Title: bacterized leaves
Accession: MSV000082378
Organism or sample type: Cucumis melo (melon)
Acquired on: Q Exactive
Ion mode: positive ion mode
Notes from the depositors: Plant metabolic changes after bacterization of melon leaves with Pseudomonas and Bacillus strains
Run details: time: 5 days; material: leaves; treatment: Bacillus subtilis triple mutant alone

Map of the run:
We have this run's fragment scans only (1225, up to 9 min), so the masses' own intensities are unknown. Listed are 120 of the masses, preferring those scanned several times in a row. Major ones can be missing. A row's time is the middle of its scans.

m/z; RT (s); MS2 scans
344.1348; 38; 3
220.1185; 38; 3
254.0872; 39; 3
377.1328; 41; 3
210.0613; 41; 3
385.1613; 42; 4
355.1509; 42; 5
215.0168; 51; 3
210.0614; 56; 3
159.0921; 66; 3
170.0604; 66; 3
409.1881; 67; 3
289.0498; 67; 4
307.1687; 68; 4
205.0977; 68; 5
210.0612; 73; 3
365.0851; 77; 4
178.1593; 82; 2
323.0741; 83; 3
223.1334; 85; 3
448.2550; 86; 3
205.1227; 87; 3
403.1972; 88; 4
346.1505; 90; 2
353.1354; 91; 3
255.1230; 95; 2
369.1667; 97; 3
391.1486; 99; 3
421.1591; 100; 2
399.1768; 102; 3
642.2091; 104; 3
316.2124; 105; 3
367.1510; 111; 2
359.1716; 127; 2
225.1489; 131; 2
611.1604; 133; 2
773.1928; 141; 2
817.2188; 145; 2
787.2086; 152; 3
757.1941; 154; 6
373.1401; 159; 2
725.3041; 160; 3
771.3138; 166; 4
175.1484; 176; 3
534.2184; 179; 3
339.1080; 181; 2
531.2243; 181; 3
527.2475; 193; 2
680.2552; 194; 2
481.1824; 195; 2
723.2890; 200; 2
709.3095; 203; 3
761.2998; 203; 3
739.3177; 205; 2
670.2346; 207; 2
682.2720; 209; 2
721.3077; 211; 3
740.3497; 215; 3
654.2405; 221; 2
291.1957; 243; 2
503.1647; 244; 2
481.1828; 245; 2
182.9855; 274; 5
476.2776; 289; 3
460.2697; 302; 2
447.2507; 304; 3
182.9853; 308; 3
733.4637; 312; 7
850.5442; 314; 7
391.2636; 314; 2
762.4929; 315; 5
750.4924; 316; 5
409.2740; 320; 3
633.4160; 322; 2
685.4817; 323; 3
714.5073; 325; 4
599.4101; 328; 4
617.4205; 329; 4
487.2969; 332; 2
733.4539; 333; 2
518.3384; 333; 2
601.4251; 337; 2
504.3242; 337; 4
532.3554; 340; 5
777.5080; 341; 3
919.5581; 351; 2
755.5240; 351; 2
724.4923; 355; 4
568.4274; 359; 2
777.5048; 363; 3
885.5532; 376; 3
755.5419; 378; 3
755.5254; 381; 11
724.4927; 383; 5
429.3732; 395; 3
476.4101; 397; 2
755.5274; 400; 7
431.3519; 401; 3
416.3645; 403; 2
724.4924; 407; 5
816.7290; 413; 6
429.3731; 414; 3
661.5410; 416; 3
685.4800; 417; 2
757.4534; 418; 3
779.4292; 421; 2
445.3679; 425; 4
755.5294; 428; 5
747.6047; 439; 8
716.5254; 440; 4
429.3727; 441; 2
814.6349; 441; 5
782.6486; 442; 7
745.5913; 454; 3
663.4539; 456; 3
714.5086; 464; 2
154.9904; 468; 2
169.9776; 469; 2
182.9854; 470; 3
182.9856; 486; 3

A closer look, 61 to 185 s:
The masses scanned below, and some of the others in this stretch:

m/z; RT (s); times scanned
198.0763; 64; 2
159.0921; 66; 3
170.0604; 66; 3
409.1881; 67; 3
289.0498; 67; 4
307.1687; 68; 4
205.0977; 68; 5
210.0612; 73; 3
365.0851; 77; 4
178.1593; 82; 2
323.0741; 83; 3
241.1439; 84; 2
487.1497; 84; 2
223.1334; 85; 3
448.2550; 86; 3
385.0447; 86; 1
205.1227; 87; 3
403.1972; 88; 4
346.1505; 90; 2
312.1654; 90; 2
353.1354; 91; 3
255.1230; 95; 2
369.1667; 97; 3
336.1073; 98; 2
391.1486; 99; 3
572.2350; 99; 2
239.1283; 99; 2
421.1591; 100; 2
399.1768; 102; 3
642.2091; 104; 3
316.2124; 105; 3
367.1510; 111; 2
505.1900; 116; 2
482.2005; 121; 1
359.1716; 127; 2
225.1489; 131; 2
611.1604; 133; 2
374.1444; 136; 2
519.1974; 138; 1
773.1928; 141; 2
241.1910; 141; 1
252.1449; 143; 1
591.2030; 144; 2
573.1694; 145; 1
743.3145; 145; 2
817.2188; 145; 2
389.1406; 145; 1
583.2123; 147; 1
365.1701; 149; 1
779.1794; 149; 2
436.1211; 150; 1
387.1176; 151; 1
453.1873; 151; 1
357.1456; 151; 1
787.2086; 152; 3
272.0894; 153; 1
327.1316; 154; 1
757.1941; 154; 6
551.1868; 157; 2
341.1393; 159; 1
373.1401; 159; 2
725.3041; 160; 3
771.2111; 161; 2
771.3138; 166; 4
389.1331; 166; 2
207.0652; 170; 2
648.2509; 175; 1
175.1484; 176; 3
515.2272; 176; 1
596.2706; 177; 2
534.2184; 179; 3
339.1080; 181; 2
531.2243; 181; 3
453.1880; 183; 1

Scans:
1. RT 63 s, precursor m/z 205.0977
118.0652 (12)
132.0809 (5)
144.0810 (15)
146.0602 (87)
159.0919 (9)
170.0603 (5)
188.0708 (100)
[M+H]+, C11H12N2O2, NC(Cc1c[nH]c2ccccc12)C(=O)O, Tryptophan [level 2] Ambiguous: O=C(O)CNCc1c[nH]c2ccccc12 fits too.
Annotated peaks:
  118.0652 C8H8N+ (C3H5NO2 lost)
  132.0809 C9H10N+ (C2H3NO2 lost)
  144.0810 C10H10N+ (CH3NO2 lost)
  146.0602 C9H8NO+ (C2H5NO lost)
  159.0919 C10H11N2+ (CH2O2 lost)
  170.0603 C11H8NO+ (H2O + NH3 lost)
  188.0708 C11H10NO2+ (NH3 lost)

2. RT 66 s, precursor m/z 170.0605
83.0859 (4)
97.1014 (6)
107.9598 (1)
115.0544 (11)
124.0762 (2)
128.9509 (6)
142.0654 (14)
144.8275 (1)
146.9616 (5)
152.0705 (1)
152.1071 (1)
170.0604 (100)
Composition C11H8NO+; not identified further.
Structure candidates for C11H9NO2 [M+H-H2O]+, most likely first:
  0.48 Indoleacrylic acid, O=C(O)C=Cc1c[nH]c2ccccc12
  0.07 3-amino-2-naphthoic acid, Nc1cc2ccccc2cc1C(=O)O
  0.45 none of these
Annotated peaks:
  115.0544 C9H7+ (C2HNO lost)
  142.0654 C10H8N+ (CO lost)
  170.0604 C11H8NO+ (precursor)

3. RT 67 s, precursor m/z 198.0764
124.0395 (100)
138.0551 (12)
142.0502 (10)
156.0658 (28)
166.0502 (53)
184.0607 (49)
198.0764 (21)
Composition C9H12NO4+; not identified further.
Annotated peaks:
  124.0395 C6H6NO2+ (C3H6O2 lost)
  138.0551 C7H8NO2+ (C2H4O2 lost)
  142.0502 C6H8NO3+ (C3H4O lost)
  156.0658 C7H10NO3+ (C2H2O lost)
  166.0502 C8H8NO3+ (CH4O lost)
  184.0607 C8H10NO4+ (CH2 lost)
  198.0764 C9H12NO4+ (precursor)

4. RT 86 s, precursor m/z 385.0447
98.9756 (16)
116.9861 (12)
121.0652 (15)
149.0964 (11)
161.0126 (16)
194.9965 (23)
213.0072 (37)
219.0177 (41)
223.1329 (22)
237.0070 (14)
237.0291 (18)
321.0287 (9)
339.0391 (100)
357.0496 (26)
Reads as metal adduct ion.

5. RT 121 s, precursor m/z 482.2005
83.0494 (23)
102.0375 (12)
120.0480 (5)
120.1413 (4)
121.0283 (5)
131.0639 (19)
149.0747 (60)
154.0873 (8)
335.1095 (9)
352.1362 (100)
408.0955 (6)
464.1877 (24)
Ion C19H36N3O7S2+, likely [M+H]+ of C19H35N3O7S2; structure open. Likely class: Carboxylic acids and derivatives.
Annotated peaks:
  83.0494 C5H7O+
  102.0375 C4H8NS+
  120.0480 C4H10NOS+
  121.0283 C7H5O2+
  131.0639 C5H11N2S+
  149.0747 C5H13N2OS+
  154.0873 C8H12NO2+
  335.1095 C13H23N2O4S2+ (C6H13NO3 lost)
  352.1362 C13H26N3O4S2+ (C6H10O3 lost)
  464.1877 C19H34N3O6S2+ (H2O lost)

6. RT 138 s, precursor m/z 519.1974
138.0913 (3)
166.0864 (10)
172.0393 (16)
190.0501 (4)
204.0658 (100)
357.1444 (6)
Ion formula probably C25H31N2O10+. This ion alone may not settle the call.
Annotated peaks:
  166.0864 C9H12NO2+
  172.0393 C10H6NO2+
  204.0658 C11H10NO3+
  357.1444 C19H21N2O5+ (C6H10O5 lost)

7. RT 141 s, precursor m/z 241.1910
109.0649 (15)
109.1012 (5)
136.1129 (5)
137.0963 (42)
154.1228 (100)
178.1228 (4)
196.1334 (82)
Ion C13H25N2O2+, likely [M+H]+ of C13H24N2O2; structure open.
Annotated peaks:
  109.0649 C7H9O+ (C6H16N2O lost)
  109.1012 C8H13+ (C5H12N2O2 lost)
  136.1129 C9H14N+ (C4H11NO2 lost)
  137.0963 C9H13O+ (C4H12N2O lost)
  154.1228 C9H16NO+ (C4H9NO lost)
  178.1228 C11H16NO+
  196.1334 C11H18NO2+ (C2H7N lost)

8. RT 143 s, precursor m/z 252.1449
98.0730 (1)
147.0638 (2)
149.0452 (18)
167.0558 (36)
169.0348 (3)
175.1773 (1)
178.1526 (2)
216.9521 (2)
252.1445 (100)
Reads as siloxane background ion.

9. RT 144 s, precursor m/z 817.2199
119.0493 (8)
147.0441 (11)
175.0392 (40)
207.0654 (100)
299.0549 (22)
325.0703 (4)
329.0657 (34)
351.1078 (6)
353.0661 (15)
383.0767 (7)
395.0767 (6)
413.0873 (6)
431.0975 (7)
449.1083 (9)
[M+H]+ of C38H40O20; a weak lead is 7-O-(6-sinapoylglucosyl)isoorientin, COc1cc(C=CC(=O)OCC2OC(Oc3cc4oc(-c5ccc(O)c(O)c5)cc(=O)c4c(O)c3C3OC(CO)C(O)C(O)C3O)C(O)C(O)C2O)cc(OC)c1O or something close to it. Likely class: Flavonoids.
Structure candidates for C38H40O20 [M+H]+, most likely first:
  0.27 7-O-(6-sinapoylglucosyl)isoorientin, COc1cc(C=CC(=O)OCC2OC(Oc3cc4oc(-c5ccc(O)c(O)c5)cc(=O)c4c(O)c3C3OC(CO)C(O)C(O)C3O)C(O)C(O)C2O)cc(OC)c1O
  0.73 none of these
Annotated peaks:
  119.0493 C8H7O+
  147.0441 C9H7O2+
  175.0392 C10H7O3+
  207.0654 C11H11O4+
  299.0549 C16H11O6+
  329.0657 C17H13O7+
  351.1078 C17H19O8+
  353.0661 C19H13O7+
  383.0767 C20H15O8+
  395.0767 C21H15O8+
  413.0873 C21H17O9+
  431.0975 C21H19O10+
  449.1083 C21H21O11+

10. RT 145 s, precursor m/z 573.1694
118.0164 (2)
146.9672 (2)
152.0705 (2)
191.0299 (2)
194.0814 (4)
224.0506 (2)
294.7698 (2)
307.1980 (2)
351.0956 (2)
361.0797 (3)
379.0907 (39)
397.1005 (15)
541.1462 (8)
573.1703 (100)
Ion C25H30N2NaO12+, likely [M+Na]+ of C25H30N2O12; structure open. This ion alone may not settle the call.
Annotated peaks:
  152.0705 C8H10NO2+
  191.0299 C5H7N2O6+
  194.0814 C10H12NO3+
  351.0956 C17H16N2NaO5+
  361.0797 C18H14N2NaO5+
  379.0907 C18H16N2NaO6+ (C7H14O6 lost)
  397.1005 C18H18N2NaO7+ (C7H12O5 lost)
  573.1703 C25H30N2NaO12+ (precursor)

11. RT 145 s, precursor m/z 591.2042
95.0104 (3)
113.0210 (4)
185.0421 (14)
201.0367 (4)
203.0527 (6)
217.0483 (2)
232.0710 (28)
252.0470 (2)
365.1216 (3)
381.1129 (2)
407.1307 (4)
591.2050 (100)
Ion C27H36NaO13+, likely [M+Na]+ of C27H36O13; structure open.
Structure candidates for C27H36O13 [M+Na]+, most likely first:
  0.11 Guaiacylglycerol beta-sinapyl ether 7-O-glucoside, COc1cc(C(OC2OC(CO)C(O)C(O)C2O)C(CO)Oc2c(OC)cc(C=CCO)cc2OC)ccc1O
  0.07 COc1cc(C(O)C(COC2OC(CO)C(O)C(O)C2O)Oc2c(OC)cc(C=CCO)cc2OC)ccc1O
  0.06 Citrusin B, COc1cc(C(O)C(CO)Oc2c(OC)cc(C=CCO)cc2OC)ccc1OC1OC(CO)C(O)C(O)C1O
  0.76 none of these
Annotated peaks:
  95.0104 C3H4NaO2+
  113.0210 C3H6NaO3+
  185.0421 C6H10NaO5+
  201.0367 C6H10NaO6+
  203.0527 C6H12NaO6+
  217.0483 C10H10NaO4+
  232.0710 C11H13NaO4+•
  365.1216 C16H22NaO8+
  407.1307 C18H24NaO9+ (C9H12O4 lost)
  591.2050 C27H36NaO13+ (precursor)

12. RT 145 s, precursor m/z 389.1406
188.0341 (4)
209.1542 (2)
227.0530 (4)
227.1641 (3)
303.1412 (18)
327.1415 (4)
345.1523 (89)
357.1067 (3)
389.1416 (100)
Ion formula probably C15H26NaO10+.
Annotated peaks:
  227.0530 C8H12NaO6+ (C7H14O4 lost)
  303.1412 C12H24NaO7+ (C3H2O3 lost)
  327.1415 C14H24NaO7+ (CH2O3 lost)
  345.1523 C14H26NaO8+ (CO2 lost)
  389.1416 C15H26NaO10+ (precursor)

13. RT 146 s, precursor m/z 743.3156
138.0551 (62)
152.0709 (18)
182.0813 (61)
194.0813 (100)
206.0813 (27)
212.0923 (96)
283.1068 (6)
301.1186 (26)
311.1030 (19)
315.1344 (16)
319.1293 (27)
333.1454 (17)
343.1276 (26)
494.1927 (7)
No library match. No confident formula. By mass alone: 152.0709 C8H10NO2+, 138.0551 C7H8NO2+.

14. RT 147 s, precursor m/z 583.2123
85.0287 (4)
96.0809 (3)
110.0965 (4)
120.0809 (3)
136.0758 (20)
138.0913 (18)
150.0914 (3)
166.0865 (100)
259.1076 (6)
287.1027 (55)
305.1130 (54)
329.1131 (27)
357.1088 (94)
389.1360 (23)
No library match. No confident formula. By mass alone: 138.0913 C8H12NO+, 136.0758 C8H10NO+.

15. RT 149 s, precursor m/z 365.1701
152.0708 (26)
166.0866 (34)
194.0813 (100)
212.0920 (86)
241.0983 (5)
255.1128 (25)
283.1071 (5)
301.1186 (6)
Ion formula probably C18H25N2O6+.
Annotated peaks:
  152.0708 C8H10NO2+
  166.0866 C9H12NO2+ (C9H13NO4 lost)
  194.0813 C10H12NO3+ (C8H13NO3 lost)
  212.0920 C10H14NO4+ (C8H11NO2 lost)
  255.1128 C15H15N2O2+
  283.1071 C16H15N2O3+
  301.1186 C16H17N2O4+

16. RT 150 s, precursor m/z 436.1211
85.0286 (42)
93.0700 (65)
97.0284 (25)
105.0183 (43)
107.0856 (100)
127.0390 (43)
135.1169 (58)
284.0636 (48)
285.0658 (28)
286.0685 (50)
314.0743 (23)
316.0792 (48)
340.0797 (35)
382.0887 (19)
Probably not a sample metabolite as such: iron adduct ion, FeC17H32O7S+. A better scan would help confirm this.

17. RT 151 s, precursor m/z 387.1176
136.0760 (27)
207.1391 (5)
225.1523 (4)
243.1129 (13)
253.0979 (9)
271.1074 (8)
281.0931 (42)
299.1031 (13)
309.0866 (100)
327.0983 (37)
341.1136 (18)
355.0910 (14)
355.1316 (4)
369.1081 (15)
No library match. Ranked ion formulas (unconfirmed): C17H20N2NaO7+, score 0.47. Precursor loses CH4O to 355.0910. By mass alone: 136.0760 C8H10NO+.

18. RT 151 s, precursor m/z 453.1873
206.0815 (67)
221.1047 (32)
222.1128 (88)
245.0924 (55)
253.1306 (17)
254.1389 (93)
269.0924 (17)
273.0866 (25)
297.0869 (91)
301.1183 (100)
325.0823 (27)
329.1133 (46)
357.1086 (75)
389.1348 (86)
Ion formula probably C21H29N2O9+.
Annotated peaks:
  206.0815 C11H12NO3+
  221.1047 C12H15NO3+•
  222.1128 C12H16NO3+
  245.0924 C13H13N2O3+
  253.1306 C13H19NO4+•
  254.1389 C13H20NO4+ (C8H9NO5 lost)
  273.0866 C14H13N2O4+ (C7H16O5 lost)
  301.1183 C16H17N2O4+ (C5H12O5 lost)
  357.1086 C18H17N2O6+
  389.1348 C19H21N2O7+

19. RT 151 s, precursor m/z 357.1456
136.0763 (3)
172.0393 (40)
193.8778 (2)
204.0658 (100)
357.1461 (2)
Ion C19H21N2O5+, likely [M+H]+ of C19H20N2O5; structure open.
Annotated peaks:
  172.0393 C10H6NO2+ (C9H15NO3 lost)
  204.0658 C11H10NO3+ (C8H11NO2 lost)
  357.1461 C19H21N2O5+ (precursor)

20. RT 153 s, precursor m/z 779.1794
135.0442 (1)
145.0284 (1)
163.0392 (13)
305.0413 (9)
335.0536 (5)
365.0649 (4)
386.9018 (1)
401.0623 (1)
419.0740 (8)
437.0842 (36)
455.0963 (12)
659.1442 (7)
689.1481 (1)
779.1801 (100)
[M+Na]+ of C36H36O18; a weak lead is Isovitexin 7-O-(6'''-caffeoyl)-glucopyranoside, O=C(C=Cc1ccc(O)c(O)c1)OCC1OC(Oc2cc3oc(-c4ccc(O)cc4)cc(=O)c3c(O)c2C2OC(CO)C(O)C(O)C2O)C(O)C(O)C1O or something close to it.
Structure candidates for C36H36O18 [M+Na]+, most likely first:
  0.13 Isovitexin 7-O-(6'''-caffeoyl)-glucopyranoside, O=C(C=Cc1ccc(O)c(O)c1)OCC1OC(Oc2cc3oc(-c4ccc(O)cc4)cc(=O)c3c(O)c2C2OC(CO)C(O)C(O)C2O)C(O)C(O)C1O
  0.06 O=C(C=Cc1ccc(O)c(O)c1)OCC1OC(OC2C(c3c(O)cc4oc(-c5ccc(O)cc5)cc(=O)c4c3O)OC(CO)C(O)C2O)C(O)C(O)C1O
  0.81 none of these
Annotated peaks:
  163.0392 C9H7O3+
  305.0413 C16H10NaO5+
  335.0536 C17H12NaO6+
  401.0623 C21H14NaO7+
  419.0740 C21H16NaO8+
  437.0842 C21H18NaO9+
  689.1481 C33H30NaO15+ (C3H6O3 lost)
  779.1801 C36H36NaO18+ (precursor)

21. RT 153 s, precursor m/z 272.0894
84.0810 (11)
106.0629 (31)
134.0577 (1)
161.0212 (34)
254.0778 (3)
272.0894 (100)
Ion C13H15NNaO4+, likely [M+Na]+ of C13H15NO4; structure open.
Structure candidates for C13H15NO4 [M+Na]+, most likely first:
  0.17 1-(3-hydroxybenzoyl)piperidine-2-carboxylic acid, O=C(O)C1CCCCN1C(=O)c1cccc(O)c1
  0.83 none of these
Annotated peaks:
  84.0810 C5H10N+ (C8H5NaO4 lost)
  106.0629 C5H9NNa+ (C8H6O4 lost)
  161.0212 C7H6NaO3+ (C6H9NO lost)
  272.0894 C13H15NNaO4+ (precursor)

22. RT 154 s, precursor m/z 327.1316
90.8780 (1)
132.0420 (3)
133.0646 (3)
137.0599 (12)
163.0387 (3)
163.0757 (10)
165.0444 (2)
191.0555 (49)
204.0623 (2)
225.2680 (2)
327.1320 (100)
Ion formula probably C16H20N2NaO4+.
Annotated peaks:
  132.0420 C6H7NNaO+ (C10H13NO3 lost)
  133.0646 C9H9O+ (C7H11N2NaO3 lost)
  137.0599 C8H9O2+ (C8H11N2NaO2 lost)
  163.0387 C9H7O3+ (C7H13N2NaO lost)
  163.0757 C10H11O2+ (C6H9N2NaO2 lost)
  191.0555 C8H10NNaO3+•
  327.1320 C16H20N2NaO4+ (precursor)

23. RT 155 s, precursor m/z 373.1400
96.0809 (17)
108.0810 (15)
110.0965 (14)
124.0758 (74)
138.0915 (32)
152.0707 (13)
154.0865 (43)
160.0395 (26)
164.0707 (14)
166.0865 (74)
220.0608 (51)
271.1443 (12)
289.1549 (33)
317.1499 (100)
Reads as metal adduct ion.

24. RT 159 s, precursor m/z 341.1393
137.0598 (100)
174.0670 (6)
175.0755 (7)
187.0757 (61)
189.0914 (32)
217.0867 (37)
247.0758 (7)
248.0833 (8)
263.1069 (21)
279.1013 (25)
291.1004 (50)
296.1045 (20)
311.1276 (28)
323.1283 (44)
[M+H-H2O]+ of C20H22O6; a weak lead is pinoresinol, COc1cc(C2OCC3C(c4ccc(O)c(OC)c4)OCC23)ccc1O or something close to it.
Structure candidates for C20H22O6 [M+H-H2O]+, most likely first:
  0.35 pinoresinol, COc1cc(C2OCC3C(c4ccc(O)c(OC)c4)OCC23)ccc1O
  0.08 COc1cc(C2c3cc(O)c(OC)cc3CC3C(O)OCC23)ccc1O
  0.07 COc1cc(C2c3cc(O)c(OC)cc3C(O)C3COCC23)ccc1O
  0.50 none of these
Annotated peaks:
  137.0598 C8H9O2+
  175.0755 C11H11O2+ (C9H10O3 lost)
  187.0757 C12H11O2+ (C8H10O3 lost)
  189.0914 C12H13O2+ (C8H8O3 lost)
  217.0867 C13H13O3+ (C7H8O2 lost)
  247.0758 C17H11O2+
  263.1069 C18H15O2+ (C2H6O3 lost)
  279.1013 C18H15O3+ (C2H6O2 lost)
  296.1045 C18H16O4+•
  311.1276 C19H19O4+ (CH2O lost)
  323.1283 C20H19O4+ (H2O lost)

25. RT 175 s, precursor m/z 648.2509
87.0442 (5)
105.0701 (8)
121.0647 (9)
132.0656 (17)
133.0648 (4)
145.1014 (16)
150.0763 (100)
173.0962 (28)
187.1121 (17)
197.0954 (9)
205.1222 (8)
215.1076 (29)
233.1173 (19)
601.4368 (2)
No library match. Ranked ion formulas (unconfirmed): C41H34N3O5+, score 0.08. By mass alone: 150.0763 C5H12NO4+, 145.1014 C11H13+, 132.0656 C5H10NO3+, 121.0647 C8H9O+, 105.0701 C8H9+.

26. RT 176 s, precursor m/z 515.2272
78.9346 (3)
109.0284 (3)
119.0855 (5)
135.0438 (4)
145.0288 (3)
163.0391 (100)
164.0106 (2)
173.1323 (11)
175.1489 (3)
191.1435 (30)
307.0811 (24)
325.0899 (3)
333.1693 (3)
Ion formula probably C28H35O9+.
Annotated peaks:
  119.0855 C9H11+
  135.0438 C8H7O2+
  163.0391 C9H7O3+
  173.1323 C13H17+
  191.1435 C13H19O+
  307.0811 C15H15O7+

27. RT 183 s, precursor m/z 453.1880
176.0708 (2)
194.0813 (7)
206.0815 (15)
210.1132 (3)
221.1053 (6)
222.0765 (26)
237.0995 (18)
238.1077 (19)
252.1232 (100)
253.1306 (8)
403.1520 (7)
Ion formula probably C21H29N2O9+. This ion alone may not settle the call.
Annotated peaks:
  194.0813 C10H12NO3+
  206.0815 C11H12NO3+
  222.0765 C11H12NO4+
  237.0995 C12H15NO4+•
  238.1077 C12H16NO4+
  252.1232 C13H18NO4+

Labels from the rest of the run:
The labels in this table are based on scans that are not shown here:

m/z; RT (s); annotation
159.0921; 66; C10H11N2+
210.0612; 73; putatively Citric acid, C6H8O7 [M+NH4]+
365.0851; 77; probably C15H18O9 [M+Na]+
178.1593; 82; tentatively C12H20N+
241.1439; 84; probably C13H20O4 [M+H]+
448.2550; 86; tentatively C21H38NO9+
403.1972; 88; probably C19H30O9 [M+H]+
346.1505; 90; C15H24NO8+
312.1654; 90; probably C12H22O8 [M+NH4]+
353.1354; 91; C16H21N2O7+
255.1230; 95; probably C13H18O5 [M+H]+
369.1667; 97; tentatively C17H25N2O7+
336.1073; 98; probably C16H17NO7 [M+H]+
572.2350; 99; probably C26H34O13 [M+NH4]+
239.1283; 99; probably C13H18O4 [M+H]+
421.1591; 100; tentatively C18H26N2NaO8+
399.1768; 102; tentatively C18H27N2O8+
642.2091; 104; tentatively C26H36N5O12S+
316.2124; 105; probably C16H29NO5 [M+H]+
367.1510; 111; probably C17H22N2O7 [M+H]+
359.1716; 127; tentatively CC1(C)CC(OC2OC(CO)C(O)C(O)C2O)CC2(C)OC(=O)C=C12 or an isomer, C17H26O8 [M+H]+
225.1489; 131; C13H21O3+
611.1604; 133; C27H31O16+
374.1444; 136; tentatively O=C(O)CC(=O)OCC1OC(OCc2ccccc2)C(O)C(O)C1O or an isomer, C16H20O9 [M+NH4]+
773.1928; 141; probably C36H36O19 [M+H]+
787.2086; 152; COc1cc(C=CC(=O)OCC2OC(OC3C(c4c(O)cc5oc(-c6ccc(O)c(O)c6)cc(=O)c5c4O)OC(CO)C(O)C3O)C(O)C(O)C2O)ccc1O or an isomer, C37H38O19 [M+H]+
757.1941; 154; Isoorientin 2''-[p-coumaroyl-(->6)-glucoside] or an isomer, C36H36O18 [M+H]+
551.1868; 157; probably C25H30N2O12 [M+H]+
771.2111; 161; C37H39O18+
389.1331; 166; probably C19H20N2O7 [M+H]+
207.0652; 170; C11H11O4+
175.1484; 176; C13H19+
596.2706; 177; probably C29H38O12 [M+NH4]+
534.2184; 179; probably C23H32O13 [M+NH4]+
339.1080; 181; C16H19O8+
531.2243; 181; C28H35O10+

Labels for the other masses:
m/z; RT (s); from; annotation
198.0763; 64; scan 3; C9H12NO4+
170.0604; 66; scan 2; C11H8NO+
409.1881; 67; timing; probably [2M+H]+ of the molecule that gives 205.0977 (putatively Tryptophan or an isomer)
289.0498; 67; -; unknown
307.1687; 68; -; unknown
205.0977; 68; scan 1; putatively Tryptophan or an isomer, C11H12N2O2 [M+H]+
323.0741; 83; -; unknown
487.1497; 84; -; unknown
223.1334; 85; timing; probably [M+H-H2O]+ of the molecule that gives 241.1439 (C13H20O4)
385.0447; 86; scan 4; probably a metal adduct ion
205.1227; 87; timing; probably [M+H-2H2O]+ of the molecule that gives 241.1439 (C13H20O4)
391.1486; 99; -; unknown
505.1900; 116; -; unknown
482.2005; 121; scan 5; probably C19H35N3O7S2 [M+H]+
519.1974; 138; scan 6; tentatively C25H31N2O10+
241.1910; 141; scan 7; probably C13H24N2O2 [M+H]+
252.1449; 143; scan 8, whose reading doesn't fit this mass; unknown
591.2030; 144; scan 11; probably C27H36O13 [M+Na]+
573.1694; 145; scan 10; probably C25H30N2O12 [M+Na]+
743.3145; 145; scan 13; unknown
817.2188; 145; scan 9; tentatively 7-O-(6-sinapoylglucosyl)isoorientin or an isomer, C38H40O20 [M+H]+
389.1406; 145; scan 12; tentatively C15H26NaO10+
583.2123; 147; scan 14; unknown
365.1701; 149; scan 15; tentatively C18H25N2O6+
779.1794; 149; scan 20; tentatively Isovitexin 7-O-(6'''-caffeoyl)-glucopyranoside or an isomer, C36H36O18 [M+Na]+
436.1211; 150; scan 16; probably an iron adduct ion
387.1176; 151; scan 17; unknown
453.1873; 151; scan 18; tentatively C21H29N2O9+
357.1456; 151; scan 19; probably C19H20N2O5 [M+H]+
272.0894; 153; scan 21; probably C13H15NO4 [M+Na]+
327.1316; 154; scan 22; tentatively C16H20N2NaO4+
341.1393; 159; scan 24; tentatively pinoresinol or an isomer, C20H22O6 [M+H-H2O]+
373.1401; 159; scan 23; probably a metal adduct ion
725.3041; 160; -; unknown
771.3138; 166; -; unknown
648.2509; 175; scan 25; unknown
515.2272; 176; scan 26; tentatively C28H35O9+
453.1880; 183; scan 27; tentatively C21H29N2O9+

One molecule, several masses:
- At 68 s, 2 masses probably come from one molecule, putatively Tryptophan or an isomer (C11H12N2O2): 205.0977 [M+H]+ and 409.1881 [2M+H]+.
- At 84 s, 3 masses probably come from one molecule, C13H20O4: 241.1439 [M+H]+, 223.1334 [M+H-H2O]+ and 205.1227 [M+H-2H2O]+.